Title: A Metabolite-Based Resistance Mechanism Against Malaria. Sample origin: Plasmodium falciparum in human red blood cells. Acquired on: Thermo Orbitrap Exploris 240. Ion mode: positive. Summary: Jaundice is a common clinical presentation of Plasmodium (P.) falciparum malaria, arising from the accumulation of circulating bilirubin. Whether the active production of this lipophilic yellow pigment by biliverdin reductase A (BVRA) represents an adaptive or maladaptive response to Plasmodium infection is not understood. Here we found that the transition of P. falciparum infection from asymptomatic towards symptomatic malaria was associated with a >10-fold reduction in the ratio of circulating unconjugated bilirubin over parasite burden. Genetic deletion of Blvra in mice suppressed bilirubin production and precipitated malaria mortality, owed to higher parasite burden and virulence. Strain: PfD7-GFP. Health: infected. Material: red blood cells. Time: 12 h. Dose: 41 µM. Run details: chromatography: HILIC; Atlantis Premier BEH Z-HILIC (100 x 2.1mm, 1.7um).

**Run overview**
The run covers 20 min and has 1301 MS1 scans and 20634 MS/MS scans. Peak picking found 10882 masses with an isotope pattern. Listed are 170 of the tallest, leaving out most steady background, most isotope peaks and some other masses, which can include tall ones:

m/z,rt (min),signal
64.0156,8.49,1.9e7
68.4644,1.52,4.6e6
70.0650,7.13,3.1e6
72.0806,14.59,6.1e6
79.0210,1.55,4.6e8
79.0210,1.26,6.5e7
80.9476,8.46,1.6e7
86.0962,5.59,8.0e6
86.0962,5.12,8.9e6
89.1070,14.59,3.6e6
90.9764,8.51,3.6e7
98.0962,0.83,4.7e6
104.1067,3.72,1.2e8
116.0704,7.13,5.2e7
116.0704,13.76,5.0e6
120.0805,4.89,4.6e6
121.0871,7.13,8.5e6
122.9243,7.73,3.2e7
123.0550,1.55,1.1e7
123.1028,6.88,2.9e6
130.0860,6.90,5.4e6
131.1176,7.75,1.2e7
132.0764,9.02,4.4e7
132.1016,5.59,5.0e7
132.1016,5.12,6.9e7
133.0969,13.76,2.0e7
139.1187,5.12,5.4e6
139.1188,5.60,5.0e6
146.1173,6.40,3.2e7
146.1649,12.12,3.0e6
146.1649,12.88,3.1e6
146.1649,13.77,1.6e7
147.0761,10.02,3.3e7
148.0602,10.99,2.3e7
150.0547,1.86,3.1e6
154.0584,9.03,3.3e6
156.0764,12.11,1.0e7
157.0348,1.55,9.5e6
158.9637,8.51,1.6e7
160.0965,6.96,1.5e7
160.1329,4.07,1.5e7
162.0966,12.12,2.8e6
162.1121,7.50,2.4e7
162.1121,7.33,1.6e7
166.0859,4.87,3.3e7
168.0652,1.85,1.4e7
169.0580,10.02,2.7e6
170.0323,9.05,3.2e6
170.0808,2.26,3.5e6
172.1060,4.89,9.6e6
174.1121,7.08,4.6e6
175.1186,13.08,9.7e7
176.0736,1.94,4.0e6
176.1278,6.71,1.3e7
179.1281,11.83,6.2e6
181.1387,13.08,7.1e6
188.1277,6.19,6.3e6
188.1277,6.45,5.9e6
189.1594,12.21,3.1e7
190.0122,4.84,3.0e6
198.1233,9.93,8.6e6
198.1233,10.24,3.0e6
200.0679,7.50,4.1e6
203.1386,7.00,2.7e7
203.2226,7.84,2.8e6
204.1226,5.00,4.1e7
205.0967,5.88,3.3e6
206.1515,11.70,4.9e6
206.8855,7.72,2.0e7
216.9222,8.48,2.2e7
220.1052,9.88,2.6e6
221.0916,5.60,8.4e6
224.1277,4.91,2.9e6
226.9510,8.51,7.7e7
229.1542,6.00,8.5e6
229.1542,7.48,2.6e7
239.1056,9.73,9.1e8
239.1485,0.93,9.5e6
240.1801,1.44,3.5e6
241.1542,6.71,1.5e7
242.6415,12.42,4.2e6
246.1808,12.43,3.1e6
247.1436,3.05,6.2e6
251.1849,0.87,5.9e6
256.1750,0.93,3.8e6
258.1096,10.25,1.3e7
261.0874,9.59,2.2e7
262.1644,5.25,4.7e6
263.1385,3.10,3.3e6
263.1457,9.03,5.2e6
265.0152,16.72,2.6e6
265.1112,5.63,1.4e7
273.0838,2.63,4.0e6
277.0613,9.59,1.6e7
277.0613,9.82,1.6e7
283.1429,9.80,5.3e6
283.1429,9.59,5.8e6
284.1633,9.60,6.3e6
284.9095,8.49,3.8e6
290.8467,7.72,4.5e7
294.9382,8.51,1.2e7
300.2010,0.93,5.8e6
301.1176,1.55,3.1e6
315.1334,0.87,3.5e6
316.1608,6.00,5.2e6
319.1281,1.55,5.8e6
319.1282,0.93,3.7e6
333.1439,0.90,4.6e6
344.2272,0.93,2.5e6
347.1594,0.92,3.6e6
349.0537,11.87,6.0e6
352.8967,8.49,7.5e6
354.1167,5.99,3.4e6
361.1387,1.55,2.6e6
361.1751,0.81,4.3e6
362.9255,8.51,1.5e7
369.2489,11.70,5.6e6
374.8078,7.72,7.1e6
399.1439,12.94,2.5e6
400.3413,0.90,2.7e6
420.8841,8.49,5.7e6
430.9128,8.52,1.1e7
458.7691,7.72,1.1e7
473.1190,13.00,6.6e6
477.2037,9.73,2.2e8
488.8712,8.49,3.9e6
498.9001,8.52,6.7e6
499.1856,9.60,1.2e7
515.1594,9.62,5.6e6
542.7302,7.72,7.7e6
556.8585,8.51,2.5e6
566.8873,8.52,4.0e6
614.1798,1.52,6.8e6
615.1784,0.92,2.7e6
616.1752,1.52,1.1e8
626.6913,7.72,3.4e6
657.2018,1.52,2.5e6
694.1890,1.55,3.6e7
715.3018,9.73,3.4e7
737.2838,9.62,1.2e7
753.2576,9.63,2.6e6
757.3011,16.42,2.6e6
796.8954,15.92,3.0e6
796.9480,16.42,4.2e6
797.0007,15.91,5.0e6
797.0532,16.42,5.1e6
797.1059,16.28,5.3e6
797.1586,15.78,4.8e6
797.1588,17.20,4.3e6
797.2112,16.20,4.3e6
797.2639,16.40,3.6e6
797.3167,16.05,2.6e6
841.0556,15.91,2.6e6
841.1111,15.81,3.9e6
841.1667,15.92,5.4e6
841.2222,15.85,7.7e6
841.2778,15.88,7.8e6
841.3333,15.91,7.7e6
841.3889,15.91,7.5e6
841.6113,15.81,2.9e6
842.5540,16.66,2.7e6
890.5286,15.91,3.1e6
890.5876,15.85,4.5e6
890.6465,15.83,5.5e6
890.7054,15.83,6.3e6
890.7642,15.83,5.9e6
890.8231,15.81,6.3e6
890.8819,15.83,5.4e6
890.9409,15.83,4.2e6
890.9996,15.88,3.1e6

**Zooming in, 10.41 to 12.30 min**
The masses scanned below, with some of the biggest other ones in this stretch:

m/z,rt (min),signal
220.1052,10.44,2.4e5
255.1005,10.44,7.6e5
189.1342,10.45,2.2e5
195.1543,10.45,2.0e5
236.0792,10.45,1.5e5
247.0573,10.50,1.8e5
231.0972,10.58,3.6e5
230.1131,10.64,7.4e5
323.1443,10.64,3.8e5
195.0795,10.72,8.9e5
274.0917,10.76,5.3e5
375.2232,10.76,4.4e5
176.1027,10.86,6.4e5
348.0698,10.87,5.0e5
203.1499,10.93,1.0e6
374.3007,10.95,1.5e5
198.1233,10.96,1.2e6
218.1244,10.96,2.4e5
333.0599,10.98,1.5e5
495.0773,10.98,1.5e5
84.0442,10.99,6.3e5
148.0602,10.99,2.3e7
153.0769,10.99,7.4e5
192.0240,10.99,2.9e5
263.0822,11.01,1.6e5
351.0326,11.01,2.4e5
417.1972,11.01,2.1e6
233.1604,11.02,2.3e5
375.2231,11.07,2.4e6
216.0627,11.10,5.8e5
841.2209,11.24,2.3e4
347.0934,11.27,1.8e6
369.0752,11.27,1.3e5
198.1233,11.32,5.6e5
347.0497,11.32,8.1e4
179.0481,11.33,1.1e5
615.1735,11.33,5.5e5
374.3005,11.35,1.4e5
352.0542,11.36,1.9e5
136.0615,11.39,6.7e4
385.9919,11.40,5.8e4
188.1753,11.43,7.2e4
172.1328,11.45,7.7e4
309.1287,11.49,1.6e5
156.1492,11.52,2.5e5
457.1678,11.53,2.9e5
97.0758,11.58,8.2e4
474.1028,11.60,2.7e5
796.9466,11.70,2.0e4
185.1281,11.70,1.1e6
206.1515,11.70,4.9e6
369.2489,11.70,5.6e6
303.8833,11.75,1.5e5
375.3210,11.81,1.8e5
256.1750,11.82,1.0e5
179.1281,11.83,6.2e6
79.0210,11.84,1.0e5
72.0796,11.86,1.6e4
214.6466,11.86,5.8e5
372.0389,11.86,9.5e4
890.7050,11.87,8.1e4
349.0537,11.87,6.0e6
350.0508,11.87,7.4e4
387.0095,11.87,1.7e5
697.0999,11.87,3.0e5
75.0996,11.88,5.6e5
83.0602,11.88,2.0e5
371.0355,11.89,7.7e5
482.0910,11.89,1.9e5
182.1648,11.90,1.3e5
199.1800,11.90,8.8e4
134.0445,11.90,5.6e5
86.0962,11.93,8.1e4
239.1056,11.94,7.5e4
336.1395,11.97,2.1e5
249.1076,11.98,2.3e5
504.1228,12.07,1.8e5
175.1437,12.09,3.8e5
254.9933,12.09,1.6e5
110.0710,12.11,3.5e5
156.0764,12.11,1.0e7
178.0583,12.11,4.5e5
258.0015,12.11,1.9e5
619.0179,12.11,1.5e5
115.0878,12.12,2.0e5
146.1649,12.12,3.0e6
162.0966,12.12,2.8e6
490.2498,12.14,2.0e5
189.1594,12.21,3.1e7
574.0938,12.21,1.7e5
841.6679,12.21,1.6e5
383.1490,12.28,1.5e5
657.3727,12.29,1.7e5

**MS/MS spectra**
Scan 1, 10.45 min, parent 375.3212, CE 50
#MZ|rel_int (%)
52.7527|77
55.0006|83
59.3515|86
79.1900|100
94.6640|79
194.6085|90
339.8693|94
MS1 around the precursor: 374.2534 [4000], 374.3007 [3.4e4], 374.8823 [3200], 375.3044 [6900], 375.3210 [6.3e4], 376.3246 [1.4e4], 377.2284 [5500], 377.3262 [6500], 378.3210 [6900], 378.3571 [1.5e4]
Ion formula probably C20H43N2O4+. A better scan would help confirm this. Much of the strong signal is not assigned to this ion.

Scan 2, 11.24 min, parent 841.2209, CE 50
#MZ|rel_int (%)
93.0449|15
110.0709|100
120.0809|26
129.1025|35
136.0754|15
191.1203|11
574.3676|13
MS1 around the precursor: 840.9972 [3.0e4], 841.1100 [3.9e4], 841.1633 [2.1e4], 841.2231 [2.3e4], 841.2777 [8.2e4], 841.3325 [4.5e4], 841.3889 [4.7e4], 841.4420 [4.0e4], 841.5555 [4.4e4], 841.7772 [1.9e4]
Fragments with one fitting formula: 136.0754 C8H10NO+, 129.1025 C6H13N2O+, 120.0809 C8H10N+, 110.0709 C5H8N3+, 93.0449 C5H5N2+. Commonly read as 136.0754 (tyrosine immonium), 120.0809 (phenylalanine immonium), 110.0709 (histidine immonium), though other structures fit. The spectrum may be mixed.

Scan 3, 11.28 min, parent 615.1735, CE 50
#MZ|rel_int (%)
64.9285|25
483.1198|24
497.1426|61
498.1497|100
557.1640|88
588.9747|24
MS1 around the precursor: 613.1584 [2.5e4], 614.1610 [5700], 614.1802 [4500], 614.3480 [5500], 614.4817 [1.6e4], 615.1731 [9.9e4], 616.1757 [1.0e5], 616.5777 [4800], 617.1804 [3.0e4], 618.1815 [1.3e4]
No annotation.

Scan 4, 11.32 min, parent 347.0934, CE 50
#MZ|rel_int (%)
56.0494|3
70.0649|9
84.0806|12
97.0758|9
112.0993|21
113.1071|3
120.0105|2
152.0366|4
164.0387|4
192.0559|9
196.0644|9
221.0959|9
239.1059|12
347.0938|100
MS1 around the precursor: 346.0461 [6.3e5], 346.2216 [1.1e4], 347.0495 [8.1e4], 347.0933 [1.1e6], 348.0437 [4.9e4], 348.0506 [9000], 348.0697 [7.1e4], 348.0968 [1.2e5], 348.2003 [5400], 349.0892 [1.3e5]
Likely formula C10H22N2O7S2 ([M+H]+, ion C10H23N2O7S2+). (p = 0.97). Class: Diazinanes.
Structure candidates for C10H22N2O7S2 [M+H]+, most likely first:
O=S(=O)(O)CCOCCN1CCN(CCS(=O)(=O)O)CC1 (in silico) (0.21)
O=S(=O)(O)CCOS(=O)(=O)CCN1CCN(CCO)CC1 (0.05)
not listed (0.74)
Peak assignments:
347.0938 = C10H23N2O7S2+ precursor
239.1059 = C8H19N2O4S+ (loss of C2H4O3S)
221.0959 = C8H17N2O3S+ (loss of C2H6O4S)
196.0644 = C6H14NO4S+ (loss of C4H9NO3S)
120.0105 = C3H6NO2S+
113.1071 = C6H13N2+
97.0758 = C5H9N2+
84.0806 = C5H10N+
70.0649 = C4H8N+
56.0494 = C3H6N+

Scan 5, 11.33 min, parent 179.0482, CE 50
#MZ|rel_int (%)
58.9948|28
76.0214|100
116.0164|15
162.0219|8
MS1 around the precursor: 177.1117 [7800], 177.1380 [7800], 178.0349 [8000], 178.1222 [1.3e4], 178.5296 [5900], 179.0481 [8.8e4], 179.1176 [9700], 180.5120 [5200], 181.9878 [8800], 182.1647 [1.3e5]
[M+H]+ of C5H10N2O3S: Cys-gly, NC(CS)C(=O)NCC(=O)O, or an isomer much like it. (p = 0.91). Class: Carboxylic acids and derivatives.
Peak assignments:
162.0219 = C5H8NO3S+ (loss of NH3)
116.0164 = C4H6NOS+ (loss of CH5NO2)
76.0214 = C2H6NS+ (loss of C3H5NO3)
58.9948 = C2H3S+ (loss of C3H8N2O3)

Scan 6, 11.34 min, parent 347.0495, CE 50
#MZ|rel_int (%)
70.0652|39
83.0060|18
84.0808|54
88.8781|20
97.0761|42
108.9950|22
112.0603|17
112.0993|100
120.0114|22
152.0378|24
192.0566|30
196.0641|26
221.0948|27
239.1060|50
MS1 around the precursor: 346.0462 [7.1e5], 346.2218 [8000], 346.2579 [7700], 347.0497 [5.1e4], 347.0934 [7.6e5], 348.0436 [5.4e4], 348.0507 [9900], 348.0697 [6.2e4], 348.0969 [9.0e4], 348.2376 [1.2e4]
Fragments with one fitting formula: 97.0761 C5H9N2+, 84.0808 C5H10N+, 70.0652 C4H8N+. Commonly read as 84.0808 (lysine or pipecolate immonium), 70.0652 (proline immonium), though other structures fit. The spectrum may be mixed.

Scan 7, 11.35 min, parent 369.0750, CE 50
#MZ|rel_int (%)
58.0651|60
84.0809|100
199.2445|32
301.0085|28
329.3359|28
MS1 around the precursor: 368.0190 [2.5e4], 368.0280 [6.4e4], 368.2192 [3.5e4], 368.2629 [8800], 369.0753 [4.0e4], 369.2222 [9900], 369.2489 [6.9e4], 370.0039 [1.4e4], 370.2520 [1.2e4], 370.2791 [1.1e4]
Appears at about the same time as scan 4, and the two masses fit one molecule, C10H22N2O7S2, as [M+H]+ there and [M+Na]+ here. The ion is then C10H22N2NaO7S2+.
Peak assignments:
84.0809 = C5H10N+
58.0651 = C3H8N+

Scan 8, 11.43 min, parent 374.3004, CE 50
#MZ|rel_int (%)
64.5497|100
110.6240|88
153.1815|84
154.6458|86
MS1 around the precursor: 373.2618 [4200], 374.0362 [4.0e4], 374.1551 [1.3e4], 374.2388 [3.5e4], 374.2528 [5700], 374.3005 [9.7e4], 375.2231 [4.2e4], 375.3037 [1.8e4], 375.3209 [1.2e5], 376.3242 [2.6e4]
Ion formula probably C19H40N3O4+. A better scan would help confirm this. Much of the strong signal is not assigned to this ion. The spectrum may be mixed.

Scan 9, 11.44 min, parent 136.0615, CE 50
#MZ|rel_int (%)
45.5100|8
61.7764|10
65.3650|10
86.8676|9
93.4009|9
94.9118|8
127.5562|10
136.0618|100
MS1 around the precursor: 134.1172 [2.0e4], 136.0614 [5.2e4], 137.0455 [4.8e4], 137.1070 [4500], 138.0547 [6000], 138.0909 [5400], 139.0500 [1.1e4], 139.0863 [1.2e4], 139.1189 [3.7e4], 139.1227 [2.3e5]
The ion is C5H6N5+. A better scan would help confirm this.

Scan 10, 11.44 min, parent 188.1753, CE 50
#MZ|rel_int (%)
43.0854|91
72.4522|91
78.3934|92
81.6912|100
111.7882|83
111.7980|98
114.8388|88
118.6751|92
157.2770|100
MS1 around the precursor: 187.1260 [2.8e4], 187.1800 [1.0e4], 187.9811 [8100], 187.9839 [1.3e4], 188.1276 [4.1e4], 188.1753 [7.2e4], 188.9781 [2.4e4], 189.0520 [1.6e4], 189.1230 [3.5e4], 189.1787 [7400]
Ion formula probably C9H22N3O+. A better scan would help confirm this. Much of the strong signal is not assigned to this ion.

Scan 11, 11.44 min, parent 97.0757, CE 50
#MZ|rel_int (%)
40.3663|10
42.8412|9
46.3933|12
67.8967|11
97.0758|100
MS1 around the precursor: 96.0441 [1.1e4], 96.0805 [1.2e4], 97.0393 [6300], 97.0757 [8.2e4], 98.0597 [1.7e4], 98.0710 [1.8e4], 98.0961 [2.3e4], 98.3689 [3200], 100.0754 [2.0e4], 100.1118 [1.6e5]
The ion is C5H9N2+. A better scan would help confirm this.

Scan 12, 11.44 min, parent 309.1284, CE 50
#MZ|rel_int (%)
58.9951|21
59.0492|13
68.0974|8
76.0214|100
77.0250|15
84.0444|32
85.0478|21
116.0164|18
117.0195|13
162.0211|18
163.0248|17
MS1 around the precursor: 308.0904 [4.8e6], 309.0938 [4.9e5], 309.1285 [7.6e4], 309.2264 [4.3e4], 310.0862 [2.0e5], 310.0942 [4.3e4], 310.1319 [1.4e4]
Fragments with one fitting formula: 84.0444 C4H6NO+, 59.0492 C3H7O+. Commonly read as 84.0444 (glutamate or glutamine fragment), though other structures fit. The spectrum may be mixed.

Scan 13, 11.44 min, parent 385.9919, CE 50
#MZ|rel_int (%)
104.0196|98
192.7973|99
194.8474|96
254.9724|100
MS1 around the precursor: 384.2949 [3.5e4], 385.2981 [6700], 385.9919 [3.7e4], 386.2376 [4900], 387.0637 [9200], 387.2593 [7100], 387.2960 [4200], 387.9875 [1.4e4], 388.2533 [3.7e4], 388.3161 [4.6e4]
Likely inorganic or metal-containing ion. (p = 0.65)

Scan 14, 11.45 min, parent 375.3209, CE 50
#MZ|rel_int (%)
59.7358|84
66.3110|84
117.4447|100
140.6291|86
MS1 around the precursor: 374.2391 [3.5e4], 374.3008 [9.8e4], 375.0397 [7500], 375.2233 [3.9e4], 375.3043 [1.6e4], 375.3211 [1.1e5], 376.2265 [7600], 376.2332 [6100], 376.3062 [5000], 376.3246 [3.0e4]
Ion formula probably C20H43N2O4+. A better scan would help confirm this. Much of the strong signal is not assigned to this ion.

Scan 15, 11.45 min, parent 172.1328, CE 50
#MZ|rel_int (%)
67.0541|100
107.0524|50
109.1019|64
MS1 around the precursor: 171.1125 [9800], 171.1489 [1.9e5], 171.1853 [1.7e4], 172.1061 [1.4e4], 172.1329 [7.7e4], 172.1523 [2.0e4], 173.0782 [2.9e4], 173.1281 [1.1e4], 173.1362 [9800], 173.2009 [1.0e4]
The ion is C9H18NO2+. A better scan would help confirm this. (p = 0.97).
Peak assignments:
109.1019 = C8H13+ (loss of CH5NO2)
67.0541 = C5H7+ (loss of C4H11NO2)

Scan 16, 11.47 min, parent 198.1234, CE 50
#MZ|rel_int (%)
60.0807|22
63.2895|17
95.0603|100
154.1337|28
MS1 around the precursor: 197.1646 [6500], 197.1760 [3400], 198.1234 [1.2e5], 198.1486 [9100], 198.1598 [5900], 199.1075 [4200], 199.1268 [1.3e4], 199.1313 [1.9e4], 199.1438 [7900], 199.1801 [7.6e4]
Likely Hercynine, C[N+](C)(C)C(Cc1cnc[nH]1)C(=O)[O-] (C9H15N3O2, [M+H]+). (p = 0.71). Class: Carboxylic acids and derivatives.
Structure candidates for C9H15N3O2 [M+H]+, most likely first:
Hercynine, C[N+](C)(C)C(Cc1cnc[nH]1)C(=O)[O-] (0.71)
not listed (0.29)
Peak assignments:
154.1337 = C8H16N3+ (loss of CO2)
95.0603 = C5H7N2+ (loss of C4H9NO2)
60.0807 = C3H10N+ protonated trimethylamine

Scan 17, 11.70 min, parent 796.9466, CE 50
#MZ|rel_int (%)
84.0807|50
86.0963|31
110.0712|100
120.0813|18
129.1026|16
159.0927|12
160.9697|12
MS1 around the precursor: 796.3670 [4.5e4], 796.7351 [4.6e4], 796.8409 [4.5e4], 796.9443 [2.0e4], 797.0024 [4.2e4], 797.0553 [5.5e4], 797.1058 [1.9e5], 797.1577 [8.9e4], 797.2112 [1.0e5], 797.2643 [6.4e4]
Fragments with one fitting formula: 110.0712 C5H8N3+, 86.0963 C5H12N+, 84.0807 C5H10N+. Commonly read as 110.0712 (histidine immonium), 86.0963 (leucine or isoleucine immonium), 84.0807 (lysine or pipecolate immonium), though other structures fit. The spectrum may be mixed.

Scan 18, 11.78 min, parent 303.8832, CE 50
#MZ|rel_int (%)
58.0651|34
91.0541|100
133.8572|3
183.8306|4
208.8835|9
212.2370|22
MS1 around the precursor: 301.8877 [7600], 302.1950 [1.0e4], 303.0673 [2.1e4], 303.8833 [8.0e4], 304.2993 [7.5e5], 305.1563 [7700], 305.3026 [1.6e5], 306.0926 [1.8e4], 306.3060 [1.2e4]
Fragments with one fitting formula: 91.0541 C7H7+, 58.0651 C3H8N+. Commonly read as 91.0541 (benzyl or tropylium), though other structures fit. The spectrum may be mixed.

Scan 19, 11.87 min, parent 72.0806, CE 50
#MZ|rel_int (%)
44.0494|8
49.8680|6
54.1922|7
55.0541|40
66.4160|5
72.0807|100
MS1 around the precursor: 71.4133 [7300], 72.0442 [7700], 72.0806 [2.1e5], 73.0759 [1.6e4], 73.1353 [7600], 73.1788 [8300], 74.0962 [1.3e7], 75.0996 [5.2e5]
Likely formula C4H9N ([M+H]+, ion C4H10N+). (p = 0.88).
Structure candidates, most likely first:
Pyrrolidine, C1CCNC1 as [M+H]+ (0.22)
1-aminobutan-2-ol, CCC(O)CN as [M+H-H2O]+ (0.03)
not listed (0.75)
Peak assignments:
72.0807 = C4H10N+ precursor
55.0541 = C4H7+ (loss of NH3)
44.0494 = C2H6N+ (loss of C2H4)

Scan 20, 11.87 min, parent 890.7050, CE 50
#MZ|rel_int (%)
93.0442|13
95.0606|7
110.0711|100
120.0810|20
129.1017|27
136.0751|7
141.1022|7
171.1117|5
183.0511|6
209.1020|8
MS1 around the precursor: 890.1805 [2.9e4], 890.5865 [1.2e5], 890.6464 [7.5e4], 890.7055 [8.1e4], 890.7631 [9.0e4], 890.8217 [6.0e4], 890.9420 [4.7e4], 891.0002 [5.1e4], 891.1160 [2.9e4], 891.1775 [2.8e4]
Fragments with one fitting formula: 141.1022 C7H13N2O+, 136.0751 C8H10NO+, 129.1017 C6H13N2O+, 120.0810 C8H10N+, 110.0711 C5H8N3+, 95.0606 C5H7N2+, 93.0442 C5H5N2+. Commonly read as 120.0810 (phenylalanine immonium), 110.0711 (histidine immonium), though other structures fit. The spectrum may be mixed.

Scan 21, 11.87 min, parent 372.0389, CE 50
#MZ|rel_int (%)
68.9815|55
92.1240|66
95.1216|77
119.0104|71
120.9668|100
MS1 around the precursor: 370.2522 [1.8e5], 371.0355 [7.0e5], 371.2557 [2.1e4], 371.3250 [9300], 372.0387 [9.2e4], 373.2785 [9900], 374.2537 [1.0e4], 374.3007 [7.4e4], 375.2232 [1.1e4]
The ion is C10H13N4NaO8P+. The selected precursor is its M+1 isotope peak.

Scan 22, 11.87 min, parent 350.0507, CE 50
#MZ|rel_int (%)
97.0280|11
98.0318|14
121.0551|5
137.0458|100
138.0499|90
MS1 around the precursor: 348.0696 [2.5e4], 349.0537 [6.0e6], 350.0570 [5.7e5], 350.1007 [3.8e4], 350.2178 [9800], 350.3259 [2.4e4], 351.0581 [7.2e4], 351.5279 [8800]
Fragments with one fitting formula: 137.0458 C5H5N4O+, 97.0280 C5H5O2+. The spectrum may be mixed.

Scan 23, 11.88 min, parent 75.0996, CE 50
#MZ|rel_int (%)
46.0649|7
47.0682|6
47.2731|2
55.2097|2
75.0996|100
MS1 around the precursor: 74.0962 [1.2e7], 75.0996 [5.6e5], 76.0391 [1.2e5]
The ion is C4H12N+. The selected precursor is its M+1 isotope peak.

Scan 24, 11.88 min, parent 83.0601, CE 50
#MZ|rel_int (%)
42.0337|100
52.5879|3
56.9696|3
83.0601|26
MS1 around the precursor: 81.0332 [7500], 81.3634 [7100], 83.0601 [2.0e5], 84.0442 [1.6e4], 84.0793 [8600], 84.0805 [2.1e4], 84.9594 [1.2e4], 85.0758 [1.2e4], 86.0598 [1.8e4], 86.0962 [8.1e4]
The ion is C4H7N2+. A better scan would help confirm this. (p = 0.98).
Peak assignments:
83.0601 = C4H7N2+ precursor
42.0337 = C2H4N+ (loss of C2H3N)

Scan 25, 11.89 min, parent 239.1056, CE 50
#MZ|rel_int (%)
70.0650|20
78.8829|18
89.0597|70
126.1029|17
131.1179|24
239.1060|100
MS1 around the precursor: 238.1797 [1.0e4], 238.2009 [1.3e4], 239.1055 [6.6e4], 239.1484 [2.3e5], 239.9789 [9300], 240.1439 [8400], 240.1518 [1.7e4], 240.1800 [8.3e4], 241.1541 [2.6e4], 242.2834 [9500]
[M+H]+ of C8H18N2O4S; a weak lead is 4-(2-Hydroxyethyl)-1-piperazineethanesulfonic acid, O=S(=O)(O)CCN1CCN(CCO)CC1 or something close to it. (p = 0.53) The spectrum may be mixed.
Structure candidates for C8H18N2O4S [M+H]+, most likely first:
4-(2-Hydroxyethyl)-1-piperazineethanesulfonic acid, O=S(=O)(O)CCN1CCN(CCO)CC1 (0.49)
not listed (0.51)
Peak assignments:
239.1060 = C8H19N2O4S+ precursor
131.1179 = C6H15N2O+ (loss of C2H4O3S)
89.0597 = C4H9O2+ (loss of C4H10N2O2S)
70.0650 = C4H8N+ (loss of C4H11NO4S)

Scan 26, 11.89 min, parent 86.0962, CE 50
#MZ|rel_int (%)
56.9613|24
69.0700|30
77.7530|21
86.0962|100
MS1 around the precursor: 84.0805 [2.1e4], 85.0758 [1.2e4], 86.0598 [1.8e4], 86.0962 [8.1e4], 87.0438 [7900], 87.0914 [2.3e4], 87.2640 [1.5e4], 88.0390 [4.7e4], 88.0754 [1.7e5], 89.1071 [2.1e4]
The ion is C5H12N+. A better scan would help confirm this.

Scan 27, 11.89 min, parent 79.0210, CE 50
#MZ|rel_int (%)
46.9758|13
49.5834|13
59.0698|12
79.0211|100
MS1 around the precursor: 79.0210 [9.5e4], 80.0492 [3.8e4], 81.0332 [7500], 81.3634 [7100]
The ion is C2H7OS+. A better scan would help confirm this.

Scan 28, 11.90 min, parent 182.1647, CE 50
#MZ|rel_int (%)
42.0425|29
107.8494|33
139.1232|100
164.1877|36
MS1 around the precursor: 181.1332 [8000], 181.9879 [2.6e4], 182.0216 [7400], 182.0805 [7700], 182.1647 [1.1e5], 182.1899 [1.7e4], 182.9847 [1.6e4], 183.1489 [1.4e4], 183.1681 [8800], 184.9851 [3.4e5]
Likely formula C10H19N3 ([M+H]+, ion C10H20N3+). A better scan would help confirm this. (p = 0.74).
Peak assignments:
139.1232 = C8H15N2+ (loss of C2H5N)

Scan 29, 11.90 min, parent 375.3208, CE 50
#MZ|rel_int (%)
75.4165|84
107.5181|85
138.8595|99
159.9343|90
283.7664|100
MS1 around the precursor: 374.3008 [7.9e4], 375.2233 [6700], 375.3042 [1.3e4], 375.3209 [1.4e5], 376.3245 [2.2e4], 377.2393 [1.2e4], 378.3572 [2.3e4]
Ion formula probably C20H43N2O4+. A better scan would help confirm this. Much of the strong signal is not assigned to this ion.

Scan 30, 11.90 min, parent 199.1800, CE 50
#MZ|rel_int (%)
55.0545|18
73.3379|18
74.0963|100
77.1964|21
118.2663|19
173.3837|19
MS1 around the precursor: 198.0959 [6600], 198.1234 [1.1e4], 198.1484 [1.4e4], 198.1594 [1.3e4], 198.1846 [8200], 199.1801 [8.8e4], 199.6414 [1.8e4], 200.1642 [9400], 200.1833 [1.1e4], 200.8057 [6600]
The ion is C11H23N2O+. A better scan would help confirm this. (p = 0.94).
Structure candidates for C11H22N2O [M+H]+, most likely first:
3-cyclohexyl-1,1-diethylurea, CCN(CC)C(=O)NC1CCCCC1 (0.26)
2-[[(E)-but-2-enyl]amino]-N,N-diethylpropanamide, CC=CCNC(C)C(=O)N(CC)CC (0.03)
not listed (0.71)
Peak assignments:
74.0963 = C4H12N+ (loss of C7H11NO)
55.0545 = C4H7+ (loss of C7H16N2O)

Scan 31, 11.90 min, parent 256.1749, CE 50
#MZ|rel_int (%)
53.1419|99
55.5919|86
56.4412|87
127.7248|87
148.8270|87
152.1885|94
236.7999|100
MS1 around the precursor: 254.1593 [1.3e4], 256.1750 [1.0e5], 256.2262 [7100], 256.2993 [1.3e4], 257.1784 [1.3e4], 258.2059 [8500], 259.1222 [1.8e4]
The ion is C10H26NO6+. This ion alone may not settle the call. Much of the strong signal is not assigned to this ion.

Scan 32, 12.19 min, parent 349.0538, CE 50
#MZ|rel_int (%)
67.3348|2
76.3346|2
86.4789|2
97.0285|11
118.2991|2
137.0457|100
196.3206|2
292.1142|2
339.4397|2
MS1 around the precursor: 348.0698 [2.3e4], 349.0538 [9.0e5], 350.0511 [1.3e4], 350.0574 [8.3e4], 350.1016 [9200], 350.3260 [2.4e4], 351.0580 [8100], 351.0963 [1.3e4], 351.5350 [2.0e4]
[M+H]+ of C10H13N4O8P; probably Inosine-5'-monophosphate, O=c1nc[nH]c2c1ncn2C1OC(COP(=O)(O)O)C(O)C1O or a near isomer. (p = 0.81).
Structure candidates for C10H13N4O8P [M+H]+, most likely first:
Inosine-5'-monophosphate, O=c1nc[nH]c2c1ncn2C1OC(COP(=O)(O)O)C(O)C1O (0.15)
Inosine 2'-phosphate, O=c1nc[nH]c2c1ncn2C1OC(CO)C(O)C1OP(=O)(O)O (0.03)
not listed (0.82)
Peak assignments:
137.0457 = C5H5N4O+
97.0285 = C5H5O2+

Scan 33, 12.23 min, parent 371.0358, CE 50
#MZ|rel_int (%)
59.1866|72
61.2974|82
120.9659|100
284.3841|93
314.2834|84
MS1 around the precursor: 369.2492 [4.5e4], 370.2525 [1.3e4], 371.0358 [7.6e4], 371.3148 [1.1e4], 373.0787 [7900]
Elutes with scan 32, and together they fit one molecule, C10H13N4O8P, as [M+H]+ there and [M+Na]+ here. The ion is then C10H13N4NaO8P+.

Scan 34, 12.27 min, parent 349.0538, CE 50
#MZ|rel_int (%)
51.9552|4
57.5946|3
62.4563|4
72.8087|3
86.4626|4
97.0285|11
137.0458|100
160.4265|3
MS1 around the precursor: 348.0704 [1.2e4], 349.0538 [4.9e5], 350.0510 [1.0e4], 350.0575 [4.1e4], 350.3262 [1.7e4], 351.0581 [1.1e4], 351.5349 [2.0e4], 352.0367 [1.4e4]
[M+H]+ of C10H13N4O8P; probably Inosine-5'-monophosphate, O=c1nc[nH]c2c1ncn2C1OC(COP(=O)(O)O)C(O)C1O or a near isomer. (p = 0.81).
Structure candidates for C10H13N4O8P [M+H]+, most likely first:
Inosine-5'-monophosphate, O=c1nc[nH]c2c1ncn2C1OC(COP(=O)(O)O)C(O)C1O (0.15)
Inosine 2'-phosphate, O=c1nc[nH]c2c1ncn2C1OC(CO)C(O)C1OP(=O)(O)O (0.03)
not listed (0.82)
Peak assignments:
137.0458 = C5H5N4O+
97.0285 = C5H5O2+

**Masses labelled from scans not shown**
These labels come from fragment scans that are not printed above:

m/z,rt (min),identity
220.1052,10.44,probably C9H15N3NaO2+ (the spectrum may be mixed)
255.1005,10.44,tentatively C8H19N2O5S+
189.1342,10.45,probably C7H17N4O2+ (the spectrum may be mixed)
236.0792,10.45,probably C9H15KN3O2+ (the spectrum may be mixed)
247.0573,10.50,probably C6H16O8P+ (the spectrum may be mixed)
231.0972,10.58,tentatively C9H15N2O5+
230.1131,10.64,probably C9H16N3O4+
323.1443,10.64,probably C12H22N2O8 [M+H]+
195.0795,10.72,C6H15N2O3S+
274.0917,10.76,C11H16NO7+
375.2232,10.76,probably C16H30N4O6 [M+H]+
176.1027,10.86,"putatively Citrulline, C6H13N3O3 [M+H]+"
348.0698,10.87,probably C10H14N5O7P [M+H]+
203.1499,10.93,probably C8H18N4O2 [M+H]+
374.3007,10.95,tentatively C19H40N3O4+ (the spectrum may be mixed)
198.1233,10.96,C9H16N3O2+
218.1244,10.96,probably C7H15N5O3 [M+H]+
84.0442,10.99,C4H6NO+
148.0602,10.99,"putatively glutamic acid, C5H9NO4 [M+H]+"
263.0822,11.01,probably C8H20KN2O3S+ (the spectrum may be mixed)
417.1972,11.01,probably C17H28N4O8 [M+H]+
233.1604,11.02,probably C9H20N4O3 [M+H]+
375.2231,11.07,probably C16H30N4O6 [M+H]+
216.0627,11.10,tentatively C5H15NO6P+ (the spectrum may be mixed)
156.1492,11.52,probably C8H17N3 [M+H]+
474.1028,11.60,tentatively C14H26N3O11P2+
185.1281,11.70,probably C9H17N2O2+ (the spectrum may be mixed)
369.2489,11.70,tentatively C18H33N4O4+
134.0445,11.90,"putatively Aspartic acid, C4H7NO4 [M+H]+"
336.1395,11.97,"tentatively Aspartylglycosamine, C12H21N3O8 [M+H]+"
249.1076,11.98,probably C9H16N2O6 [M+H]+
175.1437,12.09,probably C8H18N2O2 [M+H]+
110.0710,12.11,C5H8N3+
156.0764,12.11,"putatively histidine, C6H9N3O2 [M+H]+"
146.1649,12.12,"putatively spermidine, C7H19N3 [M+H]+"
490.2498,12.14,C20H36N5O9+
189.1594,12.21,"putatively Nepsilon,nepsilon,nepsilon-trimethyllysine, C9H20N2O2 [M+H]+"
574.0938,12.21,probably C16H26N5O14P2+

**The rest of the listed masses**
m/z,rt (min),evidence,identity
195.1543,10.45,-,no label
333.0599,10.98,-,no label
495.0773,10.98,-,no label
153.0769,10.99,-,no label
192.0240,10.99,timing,probably [M+2Na-H]+ of the molecule that gives 148.0602 (putatively glutamic acid)
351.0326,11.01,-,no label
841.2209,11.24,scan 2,no label
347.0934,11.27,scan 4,probably C10H22N2O7S2 [M+H]+
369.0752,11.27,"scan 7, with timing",probably [M+Na]+ of the molecule that gives 347.0934 (C10H22N2O7S2)
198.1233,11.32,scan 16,"likely Hercynine, C9H15N3O2 [M+H]+"
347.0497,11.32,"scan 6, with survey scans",probably an isotope peak of 346.0462
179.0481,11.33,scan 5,"Cys-gly or an isomer, C5H10N2O3S [M+H]+"
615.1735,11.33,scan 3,no label
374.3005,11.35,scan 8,tentatively C19H40N3O4+ (the spectrum may be mixed)
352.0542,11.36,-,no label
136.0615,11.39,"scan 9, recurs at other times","probably C5H6N5+ (perhaps background, or a peak's tail)"
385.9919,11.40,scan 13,probably an inorganic or metal-containing ion
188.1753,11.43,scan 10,tentatively C9H22N3O+ (the spectrum may be mixed)
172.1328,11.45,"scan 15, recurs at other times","probably C9H18NO2+ (perhaps background, or a peak's tail)"
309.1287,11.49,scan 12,no label
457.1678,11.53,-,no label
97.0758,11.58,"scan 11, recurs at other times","probably C5H9N2+ (perhaps background, or a peak's tail)"
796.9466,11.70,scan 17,no label
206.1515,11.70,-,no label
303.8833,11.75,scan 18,no label
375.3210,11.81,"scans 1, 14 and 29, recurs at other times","tentatively C20H43N2O4+ (the spectrum may be mixed) (perhaps background, or a peak's tail)"
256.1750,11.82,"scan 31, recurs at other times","probably C10H26NO6+ (the spectrum may be mixed) (perhaps background, or a peak's tail)"
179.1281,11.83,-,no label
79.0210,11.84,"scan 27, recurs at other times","probably C2H7OS+ (perhaps background, or a peak's tail)"
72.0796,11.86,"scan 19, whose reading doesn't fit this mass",no label
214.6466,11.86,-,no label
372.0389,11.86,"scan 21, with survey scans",probably an isotope peak of 371.0355
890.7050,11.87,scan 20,no label
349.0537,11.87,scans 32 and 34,"likely Inosine-5'-monophosphate or an isomer, C10H13N4O8P [M+H]+"
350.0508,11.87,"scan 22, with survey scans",probably an isotope peak of 349.0537
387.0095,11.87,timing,probably [M+K]+ of the molecule that gives 349.0537 (likely Inosine-5'-monophosphate or an isomer)
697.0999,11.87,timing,probably [2M+H]+ of the molecule that gives 349.0537 (likely Inosine-5'-monophosphate or an isomer)
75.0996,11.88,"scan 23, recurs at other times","perhaps an isotope peak of C4H12N+ (perhaps background, or a peak's tail)"
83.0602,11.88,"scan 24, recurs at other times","probably C4H7N2+ (perhaps background, or a peak's tail)"
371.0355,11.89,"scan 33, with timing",probably [M+Na]+ of the molecule that gives 349.0537 (likely Inosine-5'-monophosphate or an isomer)
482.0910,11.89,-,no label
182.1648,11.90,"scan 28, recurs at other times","probably C10H19N3 [M+H]+ (perhaps background, or a peak's tail)"
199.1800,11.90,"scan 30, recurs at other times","probably C11H23N2O+ (perhaps background, or a peak's tail)"
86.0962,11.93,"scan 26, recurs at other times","probably C5H12N+ (perhaps background, or a peak's tail)"
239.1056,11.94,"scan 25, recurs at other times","tentatively 4-(2-Hydroxyethyl)-1-piperazineethanesulfonic acid or an isomer, C8H18N2O4S [M+H]+ (the spectrum may be mixed), usually a lab contaminant (perhaps background, or a peak's tail)"
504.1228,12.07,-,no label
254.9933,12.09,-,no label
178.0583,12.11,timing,probably [M+Na]+ of the molecule that gives 156.0764 (putatively histidine)
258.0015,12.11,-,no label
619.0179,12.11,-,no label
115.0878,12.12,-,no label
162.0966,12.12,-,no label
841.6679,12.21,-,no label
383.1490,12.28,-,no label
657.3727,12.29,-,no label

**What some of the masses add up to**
- At 10.99 min, 2 masses probably come from one molecule, putatively glutamic acid (C5H9NO4): 148.0602 [M+H]+ and 192.0240 [M+2Na-H]+.
- At 11.27 min, 2 masses probably come from one molecule, C10H22N2O7S2: 347.0934 [M+H]+ and 369.0752 [M+Na]+.
- At 11.87 min, 4 masses probably come from one molecule, likely Inosine-5'-monophosphate or an isomer (C10H13N4O8P): 349.0537 [M+H]+, 371.0355 [M+Na]+, 387.0095 [M+K]+ and 697.0999 [2M+H]+.
- At 12.11 min, 2 masses probably come from one molecule, putatively histidine (C6H9N3O2): 156.0764 [M+H]+ and 178.0583 [M+Na]+.